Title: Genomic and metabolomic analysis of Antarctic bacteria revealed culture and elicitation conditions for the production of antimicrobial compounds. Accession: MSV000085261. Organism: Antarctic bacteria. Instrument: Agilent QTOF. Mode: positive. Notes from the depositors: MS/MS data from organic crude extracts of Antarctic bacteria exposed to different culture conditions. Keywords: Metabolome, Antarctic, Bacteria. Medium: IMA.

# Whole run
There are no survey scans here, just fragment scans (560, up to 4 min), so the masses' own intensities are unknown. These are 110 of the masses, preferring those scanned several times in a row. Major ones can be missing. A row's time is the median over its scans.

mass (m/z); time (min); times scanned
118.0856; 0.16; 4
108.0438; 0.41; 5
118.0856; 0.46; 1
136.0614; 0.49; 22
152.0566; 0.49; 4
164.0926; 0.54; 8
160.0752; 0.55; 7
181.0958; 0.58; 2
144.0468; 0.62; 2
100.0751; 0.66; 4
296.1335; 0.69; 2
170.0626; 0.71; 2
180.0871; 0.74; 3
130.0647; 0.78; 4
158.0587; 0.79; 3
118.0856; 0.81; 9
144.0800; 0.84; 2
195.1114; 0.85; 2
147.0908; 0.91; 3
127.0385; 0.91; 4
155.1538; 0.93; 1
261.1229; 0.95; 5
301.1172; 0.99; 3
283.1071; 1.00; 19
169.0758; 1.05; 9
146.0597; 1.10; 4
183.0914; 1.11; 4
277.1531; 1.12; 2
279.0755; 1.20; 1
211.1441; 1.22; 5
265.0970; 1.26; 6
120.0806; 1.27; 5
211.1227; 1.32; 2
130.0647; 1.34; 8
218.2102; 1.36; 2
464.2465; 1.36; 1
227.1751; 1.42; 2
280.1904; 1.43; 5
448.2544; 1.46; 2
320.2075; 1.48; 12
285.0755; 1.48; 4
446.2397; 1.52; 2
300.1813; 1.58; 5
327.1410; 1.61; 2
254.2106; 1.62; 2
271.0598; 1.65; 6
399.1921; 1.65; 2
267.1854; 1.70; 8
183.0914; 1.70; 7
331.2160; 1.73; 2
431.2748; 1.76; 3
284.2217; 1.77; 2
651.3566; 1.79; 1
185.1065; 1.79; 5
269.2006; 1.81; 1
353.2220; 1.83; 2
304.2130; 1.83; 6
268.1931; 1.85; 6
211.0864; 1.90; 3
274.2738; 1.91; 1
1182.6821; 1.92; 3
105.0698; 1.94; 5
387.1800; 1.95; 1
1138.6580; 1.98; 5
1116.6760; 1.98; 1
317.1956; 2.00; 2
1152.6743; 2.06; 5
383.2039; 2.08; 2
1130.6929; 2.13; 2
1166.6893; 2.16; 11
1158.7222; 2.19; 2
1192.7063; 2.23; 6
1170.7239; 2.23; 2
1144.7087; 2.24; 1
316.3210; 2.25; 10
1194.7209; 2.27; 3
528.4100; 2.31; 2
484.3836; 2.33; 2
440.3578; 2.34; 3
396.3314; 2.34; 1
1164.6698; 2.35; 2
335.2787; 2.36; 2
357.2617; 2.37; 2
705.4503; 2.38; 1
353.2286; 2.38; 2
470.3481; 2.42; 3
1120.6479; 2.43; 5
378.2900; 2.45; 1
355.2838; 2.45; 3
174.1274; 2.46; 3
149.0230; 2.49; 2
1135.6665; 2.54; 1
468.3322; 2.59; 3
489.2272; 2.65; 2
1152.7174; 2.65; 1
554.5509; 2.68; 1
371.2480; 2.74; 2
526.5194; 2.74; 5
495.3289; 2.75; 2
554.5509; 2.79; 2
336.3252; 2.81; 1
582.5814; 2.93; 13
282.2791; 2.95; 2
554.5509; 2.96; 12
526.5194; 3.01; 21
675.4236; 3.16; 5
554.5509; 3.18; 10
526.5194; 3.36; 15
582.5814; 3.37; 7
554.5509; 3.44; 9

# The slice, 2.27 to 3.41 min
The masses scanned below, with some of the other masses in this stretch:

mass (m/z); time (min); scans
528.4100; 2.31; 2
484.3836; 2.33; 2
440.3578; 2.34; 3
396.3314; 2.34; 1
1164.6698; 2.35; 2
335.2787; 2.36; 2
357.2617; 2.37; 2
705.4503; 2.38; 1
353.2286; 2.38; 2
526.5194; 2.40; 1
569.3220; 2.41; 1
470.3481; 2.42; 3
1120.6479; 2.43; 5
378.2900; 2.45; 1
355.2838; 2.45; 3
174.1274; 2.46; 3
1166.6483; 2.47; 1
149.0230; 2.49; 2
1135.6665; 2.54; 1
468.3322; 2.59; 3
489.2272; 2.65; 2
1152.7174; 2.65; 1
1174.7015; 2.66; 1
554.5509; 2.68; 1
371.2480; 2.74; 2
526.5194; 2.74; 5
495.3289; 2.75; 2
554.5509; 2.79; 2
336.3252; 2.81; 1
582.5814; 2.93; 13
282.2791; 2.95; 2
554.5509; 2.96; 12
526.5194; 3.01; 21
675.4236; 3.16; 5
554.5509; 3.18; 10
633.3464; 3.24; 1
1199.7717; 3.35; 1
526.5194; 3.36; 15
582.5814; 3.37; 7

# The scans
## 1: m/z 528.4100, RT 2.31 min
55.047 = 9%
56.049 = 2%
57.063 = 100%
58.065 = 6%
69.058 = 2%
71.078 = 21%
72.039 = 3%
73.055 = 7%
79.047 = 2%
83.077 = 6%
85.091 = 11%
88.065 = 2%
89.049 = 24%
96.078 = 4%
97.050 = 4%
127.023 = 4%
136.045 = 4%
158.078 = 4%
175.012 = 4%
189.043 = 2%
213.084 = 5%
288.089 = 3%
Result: Best ion formula, uncertain: C26H58NO9+. A better scan would help confirm this. Much of the strong signal is not assigned to this ion.

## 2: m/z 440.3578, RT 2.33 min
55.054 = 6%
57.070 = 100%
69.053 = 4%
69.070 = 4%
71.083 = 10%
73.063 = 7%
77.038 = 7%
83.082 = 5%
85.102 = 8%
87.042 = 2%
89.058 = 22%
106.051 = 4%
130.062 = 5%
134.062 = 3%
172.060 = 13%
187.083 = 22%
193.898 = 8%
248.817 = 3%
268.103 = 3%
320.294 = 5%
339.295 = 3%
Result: Likely formula C22H46O7 ([M+NH4]+, ion C22H50NO7+). Likely class: Organooxygen compounds.
Fragment ions:
- 320.294 = C21H38NO+
- 89.058 = C4H9O2+
- 85.102 = C6H13+
- 77.038 = C6H5+
- 69.070 = C5H9+
- 57.070 = C4H9+
- 55.054 = C4H7+
Ranked candidates for C22H46O7 [M+NH4]+:
- CCCCCCCCCCOCCOCCOCCOCCOCCOCCO 0.50
- other 0.50

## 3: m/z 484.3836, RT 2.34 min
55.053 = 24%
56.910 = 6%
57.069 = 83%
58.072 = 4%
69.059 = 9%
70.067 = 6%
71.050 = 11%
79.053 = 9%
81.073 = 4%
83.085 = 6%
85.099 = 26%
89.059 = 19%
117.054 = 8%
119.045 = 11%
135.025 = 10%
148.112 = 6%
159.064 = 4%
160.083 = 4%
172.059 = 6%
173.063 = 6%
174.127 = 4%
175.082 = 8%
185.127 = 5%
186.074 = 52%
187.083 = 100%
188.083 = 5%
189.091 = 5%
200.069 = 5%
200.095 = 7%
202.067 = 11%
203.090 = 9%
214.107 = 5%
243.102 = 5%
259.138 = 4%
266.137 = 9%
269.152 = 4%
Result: Composition C24H54NO8+; not identified further. Likely class: Organooxygen compounds. A better scan would help confirm this.
Fragment ions:
- 214.107 = C10H16NO4+
- 203.090 = C9H15O5+
- 189.091 = C12H13O2+
- 186.074 = C8H12NO4+
- 174.127 = C12H16N+
- 172.059 = C7H10NO4+
- 159.064 = C7H11O4+
- 117.054 = C5H9O3+
- 89.059 = C4H9O2+
- 83.085 = C6H11+
- 79.053 = C6H7+
- 71.050 = C4H7O+
- 57.069 = C4H9+
- 55.053 = C4H7+

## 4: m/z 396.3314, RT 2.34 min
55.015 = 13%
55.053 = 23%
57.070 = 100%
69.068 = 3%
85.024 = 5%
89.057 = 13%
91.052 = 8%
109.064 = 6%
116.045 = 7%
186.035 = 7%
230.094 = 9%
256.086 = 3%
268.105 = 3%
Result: Best ion formula, uncertain: C20H46NO6+.
Fragment ions:
- 109.064 = C7H9O+
- 57.070 = C4H9+
- 55.053 = C4H7+
Ranked candidates for C20H42O6 [M+NH4]+:
- 2-[2-[2-[2-(2-decoxyethoxy)ethoxy]ethoxy]ethoxy]ethanol, CCCCCCCCCCOCCOCCOCCOCCOCCO 0.16
- CCCCC(CC)CCCOCCOCCOCCOCCOCCO 0.06
- CCCCCCC(C)CCOCCOCCOCCOCCOCCO 0.04
- other 0.74

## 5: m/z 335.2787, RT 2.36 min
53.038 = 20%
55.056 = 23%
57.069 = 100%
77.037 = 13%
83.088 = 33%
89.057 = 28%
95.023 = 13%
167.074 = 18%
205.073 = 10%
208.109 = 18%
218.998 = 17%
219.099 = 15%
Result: Best ion formula, uncertain: C18H39O5+. A better scan would help confirm this. Much of the strong signal is not assigned to this ion.

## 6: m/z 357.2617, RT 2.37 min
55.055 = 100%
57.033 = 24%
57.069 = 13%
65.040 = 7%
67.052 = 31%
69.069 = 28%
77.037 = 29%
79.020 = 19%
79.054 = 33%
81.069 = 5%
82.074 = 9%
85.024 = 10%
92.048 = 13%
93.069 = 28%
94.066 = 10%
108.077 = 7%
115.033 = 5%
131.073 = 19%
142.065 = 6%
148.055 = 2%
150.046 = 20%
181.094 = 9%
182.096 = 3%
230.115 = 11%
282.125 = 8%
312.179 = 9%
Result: Likely formula C20H36O5 ([M+H]+, ion C20H37O5+).
Fragment ions:
- 93.069 = C7H9+
- 81.069 = C6H9+
- 79.054 = C6H7+
- 77.037 = C6H5+
- 69.069 = C5H9+
- 67.052 = C5H7+
- 65.040 = C5H5+
- 57.069 = C4H9+
- 57.033 = C3H5O+
- 55.055 = C4H7+

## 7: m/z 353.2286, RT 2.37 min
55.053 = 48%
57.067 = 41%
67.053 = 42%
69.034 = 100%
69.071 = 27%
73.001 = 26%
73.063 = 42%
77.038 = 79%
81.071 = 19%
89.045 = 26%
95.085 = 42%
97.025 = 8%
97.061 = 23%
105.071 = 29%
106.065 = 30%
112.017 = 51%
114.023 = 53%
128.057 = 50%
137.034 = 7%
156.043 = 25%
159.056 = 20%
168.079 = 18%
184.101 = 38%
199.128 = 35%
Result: Best ion formula, uncertain: C20H33O5+. A better scan would help confirm this.

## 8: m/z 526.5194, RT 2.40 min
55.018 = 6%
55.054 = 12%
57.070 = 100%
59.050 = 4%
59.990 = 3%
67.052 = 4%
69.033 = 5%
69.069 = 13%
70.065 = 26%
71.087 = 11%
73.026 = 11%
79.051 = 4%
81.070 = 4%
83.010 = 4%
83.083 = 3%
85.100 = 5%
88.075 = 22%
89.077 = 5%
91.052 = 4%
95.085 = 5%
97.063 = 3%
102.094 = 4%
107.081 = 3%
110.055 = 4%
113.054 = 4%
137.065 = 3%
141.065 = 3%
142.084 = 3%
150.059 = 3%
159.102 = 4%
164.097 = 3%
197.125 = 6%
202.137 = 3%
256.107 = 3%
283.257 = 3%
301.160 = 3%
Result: Composition C33H68NO3+; not identified further.
Fragment ions:
- 95.085 = C7H11+
- 91.052 = C7H7+
- 85.100 = C6H13+
- 81.070 = C6H9+
- 69.069 = C5H9+
- 69.033 = C4H5O+
- 59.050 = C3H7O+
- 57.070 = C4H9+
- 55.054 = C4H7+
- 55.018 = C3H3O+

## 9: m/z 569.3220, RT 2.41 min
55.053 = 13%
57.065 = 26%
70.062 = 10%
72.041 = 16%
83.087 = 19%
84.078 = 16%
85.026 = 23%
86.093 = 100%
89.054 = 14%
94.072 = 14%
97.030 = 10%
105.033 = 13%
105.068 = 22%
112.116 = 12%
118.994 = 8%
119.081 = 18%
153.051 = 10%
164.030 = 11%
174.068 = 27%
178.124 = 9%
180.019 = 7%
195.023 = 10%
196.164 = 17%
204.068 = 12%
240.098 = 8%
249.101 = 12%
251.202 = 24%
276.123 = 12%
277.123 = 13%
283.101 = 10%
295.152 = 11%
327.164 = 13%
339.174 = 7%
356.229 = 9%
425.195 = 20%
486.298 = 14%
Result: Small ions: 83.087 C6H11+, 55.053 C4H7+.

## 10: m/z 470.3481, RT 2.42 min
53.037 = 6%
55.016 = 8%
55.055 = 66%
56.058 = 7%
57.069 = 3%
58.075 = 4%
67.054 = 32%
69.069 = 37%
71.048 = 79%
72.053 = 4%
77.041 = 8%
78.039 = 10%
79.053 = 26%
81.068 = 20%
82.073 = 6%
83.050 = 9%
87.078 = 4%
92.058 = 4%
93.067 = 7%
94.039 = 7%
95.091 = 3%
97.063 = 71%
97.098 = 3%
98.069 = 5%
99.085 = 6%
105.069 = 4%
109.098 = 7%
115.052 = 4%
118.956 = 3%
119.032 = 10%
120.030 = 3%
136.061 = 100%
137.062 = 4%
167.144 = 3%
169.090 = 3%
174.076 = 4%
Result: Best ion formula, uncertain: C26H48NO6+. This ion alone may not settle the call.
Fragment ions:
- 136.061 = C4H10NO4+
- 119.032 = C4H7O4+
- 105.069 = C8H9+
- 97.063 = C6H9O+
- 83.050 = C5H7O+
- 79.053 = C6H7+
- 71.048 = C4H7O+
- 69.069 = C5H9+
- 67.054 = C5H7+
- 55.055 = C4H7+
- 55.016 = C3H3O+
- 53.037 = C4H5+

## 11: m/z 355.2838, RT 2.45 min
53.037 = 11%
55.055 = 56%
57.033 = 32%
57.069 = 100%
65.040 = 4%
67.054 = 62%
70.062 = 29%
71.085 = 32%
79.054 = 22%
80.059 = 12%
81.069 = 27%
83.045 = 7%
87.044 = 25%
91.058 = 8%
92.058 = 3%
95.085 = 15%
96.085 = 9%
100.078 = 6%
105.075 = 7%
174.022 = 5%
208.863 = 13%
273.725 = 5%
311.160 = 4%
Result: Composition C21H39O4+; not identified further.
Fragment ions:
- 95.085 = C7H11+
- 87.044 = C4H7O2+
- 81.069 = C6H9+
- 79.054 = C6H7+
- 71.085 = C5H11+
- 67.054 = C5H7+
- 57.069 = C4H9+
- 57.033 = C3H5O+
- 55.055 = C4H7+
- 53.037 = C4H5+

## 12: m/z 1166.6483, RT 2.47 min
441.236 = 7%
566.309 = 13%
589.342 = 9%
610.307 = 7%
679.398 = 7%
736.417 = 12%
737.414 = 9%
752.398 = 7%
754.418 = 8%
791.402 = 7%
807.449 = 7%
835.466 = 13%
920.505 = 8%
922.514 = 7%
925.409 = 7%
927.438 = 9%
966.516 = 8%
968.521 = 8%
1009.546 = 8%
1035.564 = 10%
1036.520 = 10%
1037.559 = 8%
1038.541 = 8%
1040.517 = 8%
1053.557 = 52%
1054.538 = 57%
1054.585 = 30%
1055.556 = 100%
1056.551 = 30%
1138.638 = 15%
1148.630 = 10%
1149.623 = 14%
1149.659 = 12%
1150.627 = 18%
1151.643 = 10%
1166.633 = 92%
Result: Mass differences fit NH3 to 1149.623, H2O to 1148.630.

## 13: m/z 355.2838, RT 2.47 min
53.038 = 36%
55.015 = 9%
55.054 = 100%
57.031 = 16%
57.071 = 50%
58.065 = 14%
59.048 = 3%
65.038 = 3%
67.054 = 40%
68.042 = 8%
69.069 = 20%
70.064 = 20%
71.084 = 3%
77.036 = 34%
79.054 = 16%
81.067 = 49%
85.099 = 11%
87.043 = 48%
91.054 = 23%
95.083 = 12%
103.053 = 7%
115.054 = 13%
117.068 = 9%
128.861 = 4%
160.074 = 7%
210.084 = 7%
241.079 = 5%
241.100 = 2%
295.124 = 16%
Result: Small ions: 115.054 C9H7+, 87.043 C4H7O2+, 70.064 C4H8N+, 69.069 C5H9+, 58.065 C3H8N+, 57.071 C4H9+, 55.054 C4H7+. Often a marker: 70.064 (proline immonium); isomers are possible.

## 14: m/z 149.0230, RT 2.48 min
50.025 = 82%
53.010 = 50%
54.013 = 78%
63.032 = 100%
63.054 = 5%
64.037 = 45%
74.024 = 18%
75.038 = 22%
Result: Best ion formula, uncertain: C8H5O3+. A better scan would help confirm this. Much of the strong signal is not assigned to this ion.

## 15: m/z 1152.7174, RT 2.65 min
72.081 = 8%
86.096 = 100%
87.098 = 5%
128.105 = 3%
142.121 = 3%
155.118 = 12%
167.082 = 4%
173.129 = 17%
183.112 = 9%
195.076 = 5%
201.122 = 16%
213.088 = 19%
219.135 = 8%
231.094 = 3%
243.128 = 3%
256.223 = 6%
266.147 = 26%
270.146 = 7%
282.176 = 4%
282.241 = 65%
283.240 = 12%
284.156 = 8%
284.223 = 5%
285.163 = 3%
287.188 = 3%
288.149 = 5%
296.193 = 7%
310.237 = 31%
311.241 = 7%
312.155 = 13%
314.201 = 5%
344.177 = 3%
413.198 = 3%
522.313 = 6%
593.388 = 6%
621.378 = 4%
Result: Small ions: 86.096 C5H12N+, 72.081 C4H10N+. Often a marker: 86.096 (leucine or isoleucine immonium); isomers are possible.

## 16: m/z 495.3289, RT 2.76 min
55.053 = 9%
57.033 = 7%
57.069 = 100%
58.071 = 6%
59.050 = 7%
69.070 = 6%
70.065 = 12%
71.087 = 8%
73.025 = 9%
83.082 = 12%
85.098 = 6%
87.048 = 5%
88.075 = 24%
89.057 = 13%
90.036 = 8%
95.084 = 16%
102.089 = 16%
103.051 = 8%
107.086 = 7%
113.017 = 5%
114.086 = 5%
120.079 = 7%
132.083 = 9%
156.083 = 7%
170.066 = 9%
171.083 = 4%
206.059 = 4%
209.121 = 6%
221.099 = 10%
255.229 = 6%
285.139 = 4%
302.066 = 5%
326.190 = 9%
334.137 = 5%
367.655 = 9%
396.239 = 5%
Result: Small ions: 107.086 C8H11+, 88.075 C4H10NO+, 70.065 C4H8N+, 69.070 C5H9+, 59.050 C3H7O+, 57.069 C4H9+, 57.033 C3H5O+, 55.053 C4H7+.

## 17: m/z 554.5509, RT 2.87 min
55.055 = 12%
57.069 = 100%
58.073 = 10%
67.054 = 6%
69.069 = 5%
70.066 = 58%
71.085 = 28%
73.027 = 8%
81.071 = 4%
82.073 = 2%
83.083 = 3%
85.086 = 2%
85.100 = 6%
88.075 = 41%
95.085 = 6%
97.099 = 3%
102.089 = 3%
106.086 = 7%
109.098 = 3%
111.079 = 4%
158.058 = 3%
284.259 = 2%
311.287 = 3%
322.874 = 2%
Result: Best ion formula, uncertain: C35H72NO3+.
Fragment ions:
- 95.085 = C7H11+
- 85.100 = C6H13+
- 73.027 = C3H5O2+
- 71.085 = C5H11+
- 69.069 = C5H9+
- 67.054 = C5H7+
- 57.069 = C4H9+
- 55.055 = C4H7+

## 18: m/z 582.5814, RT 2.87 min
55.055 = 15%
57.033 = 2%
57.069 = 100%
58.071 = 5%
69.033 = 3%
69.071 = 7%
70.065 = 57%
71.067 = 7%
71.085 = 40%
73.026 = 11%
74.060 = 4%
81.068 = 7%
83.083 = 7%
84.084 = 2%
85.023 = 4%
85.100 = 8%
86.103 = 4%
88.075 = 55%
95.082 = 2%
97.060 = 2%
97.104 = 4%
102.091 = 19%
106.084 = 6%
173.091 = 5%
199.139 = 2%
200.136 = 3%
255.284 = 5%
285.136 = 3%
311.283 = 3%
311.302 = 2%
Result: Tentative formulas, best first: C37H76NO3+, score 0.64. The first would be C37H75NO3 as [M+H]+. Under C37H76NO3+: assigned ions: 102.091 C5H12NO+, 88.075 C4H10NO+, 85.100 C6H13+, 81.068 C6H9+, 74.060 C3H8NO+, 71.085 C5H11+, 70.065 C4H8N+, 69.071 C5H9+, 57.069 C4H9+, 55.055 C4H7+.

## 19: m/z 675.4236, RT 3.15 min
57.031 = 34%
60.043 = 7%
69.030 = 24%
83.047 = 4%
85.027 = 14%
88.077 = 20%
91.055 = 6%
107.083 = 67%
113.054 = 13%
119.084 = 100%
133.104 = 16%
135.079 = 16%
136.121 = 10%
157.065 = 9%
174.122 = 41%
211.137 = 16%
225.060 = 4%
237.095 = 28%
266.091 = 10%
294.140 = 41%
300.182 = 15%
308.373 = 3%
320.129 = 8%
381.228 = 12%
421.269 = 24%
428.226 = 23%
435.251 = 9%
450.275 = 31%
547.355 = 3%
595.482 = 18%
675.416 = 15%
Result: Small ions: 88.077 C4H10NO+, 60.043 C2H6NO+.

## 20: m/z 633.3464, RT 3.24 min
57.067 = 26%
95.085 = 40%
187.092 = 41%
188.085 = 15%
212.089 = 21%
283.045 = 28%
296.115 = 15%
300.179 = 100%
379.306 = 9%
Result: Composition C40H51NaO3P+; not identified further. This ion alone may not settle the call.

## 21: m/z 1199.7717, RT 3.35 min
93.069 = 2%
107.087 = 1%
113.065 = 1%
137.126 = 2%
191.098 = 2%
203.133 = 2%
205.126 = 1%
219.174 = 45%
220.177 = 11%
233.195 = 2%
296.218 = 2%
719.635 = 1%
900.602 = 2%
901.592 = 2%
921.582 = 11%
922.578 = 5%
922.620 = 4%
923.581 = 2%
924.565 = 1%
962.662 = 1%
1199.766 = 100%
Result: [M+Na]+ of C73H108O12, probably Antioxidant 1010, CC(C)(C)c1cc(CCC(=O)OCC(COC(=O)CCc2cc(C(C)(C)C)c(O)c(C(C)(C)C)c2)(COC(=O)CCc2cc(C(C)(C)C)c(O)c(C(C)(C)C)c2)COC(=O)CCc2cc(C(C)(C)C)c(O)c(C(C)(C)C)c2)cc(C(C)(C)C)c1O.
Fragment ions:
- 1199.766 = C73H108NaO12+ (precursor)
- 219.174 = C15H23O+ (*Cc1cc(C(C)(C)C)c(O)c(C(C)(C)C)c1)
Ranked candidates for C73H108O12 [M+Na]+:
- Antioxidant 1010, CC(C)(C)c1cc(CCC(=O)OCC(COC(=O)CCc2cc(C(C)(C)C)c(O)c(C(C)(C)C)c2)(COC(=O)CCc2cc(C(C)(C)C)c(O)c(C(C)(C)C)c2)COC(=O)CCc2cc(C(C)(C)C)c(O)c(C(C)(C)C)c2)cc(C(C)(C)C)c1O 0.89
- other 0.11

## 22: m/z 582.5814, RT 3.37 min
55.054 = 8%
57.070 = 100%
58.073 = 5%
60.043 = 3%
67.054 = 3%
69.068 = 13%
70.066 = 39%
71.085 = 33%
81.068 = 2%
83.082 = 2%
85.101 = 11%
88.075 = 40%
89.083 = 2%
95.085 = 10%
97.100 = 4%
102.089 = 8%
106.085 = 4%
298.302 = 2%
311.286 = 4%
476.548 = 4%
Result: Tentative formulas, best first: C37H76NO3+, score 0.75. The first would be C37H75NO3 as [M+H]+. Under C37H76NO3+: assigned ions: 106.085 C4H12NO2+, 95.085 C7H11+, 88.075 C4H10NO+, 85.101 C6H13+, 71.085 C5H11+, 70.066 C4H8N+, 69.068 C5H9+, 57.070 C4H9+, 55.054 C4H7+.

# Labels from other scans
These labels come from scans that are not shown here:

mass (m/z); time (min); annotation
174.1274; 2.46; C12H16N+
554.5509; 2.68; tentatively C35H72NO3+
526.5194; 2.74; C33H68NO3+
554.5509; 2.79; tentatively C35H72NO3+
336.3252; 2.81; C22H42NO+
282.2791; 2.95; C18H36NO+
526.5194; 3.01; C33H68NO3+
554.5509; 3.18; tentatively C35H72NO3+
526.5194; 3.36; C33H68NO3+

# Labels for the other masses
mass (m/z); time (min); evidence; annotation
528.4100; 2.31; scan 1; tentatively C26H58NO9+ (the spectrum may be mixed)
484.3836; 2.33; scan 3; probably C24H54NO8+
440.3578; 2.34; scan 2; probably C22H46O7 [M+NH4]+
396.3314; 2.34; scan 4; tentatively C20H46NO6+
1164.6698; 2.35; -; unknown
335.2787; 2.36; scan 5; tentatively C18H39O5+ (the spectrum may be mixed)
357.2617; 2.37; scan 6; probably C20H36O5 [M+H]+
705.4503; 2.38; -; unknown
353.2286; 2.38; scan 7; tentatively C20H33O5+
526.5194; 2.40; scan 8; C33H68NO3+
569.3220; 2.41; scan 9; unknown
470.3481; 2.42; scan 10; tentatively C26H48NO6+
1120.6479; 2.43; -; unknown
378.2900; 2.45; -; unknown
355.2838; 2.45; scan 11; C21H39O4+
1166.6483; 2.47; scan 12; unknown
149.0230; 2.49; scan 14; tentatively C8H5O3+ (the spectrum may be mixed)
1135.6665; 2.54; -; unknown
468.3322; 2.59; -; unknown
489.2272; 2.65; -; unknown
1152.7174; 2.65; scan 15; unknown
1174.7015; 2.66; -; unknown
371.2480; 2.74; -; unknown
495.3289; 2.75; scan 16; unknown
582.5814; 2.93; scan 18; unknown
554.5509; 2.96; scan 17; tentatively C35H72NO3+
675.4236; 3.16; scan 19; unknown
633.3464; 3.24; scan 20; probably C40H51NaO3P+
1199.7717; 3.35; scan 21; likely Antioxidant 1010, C73H108O12 [M+Na]+, usually a lab contaminant
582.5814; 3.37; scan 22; unknown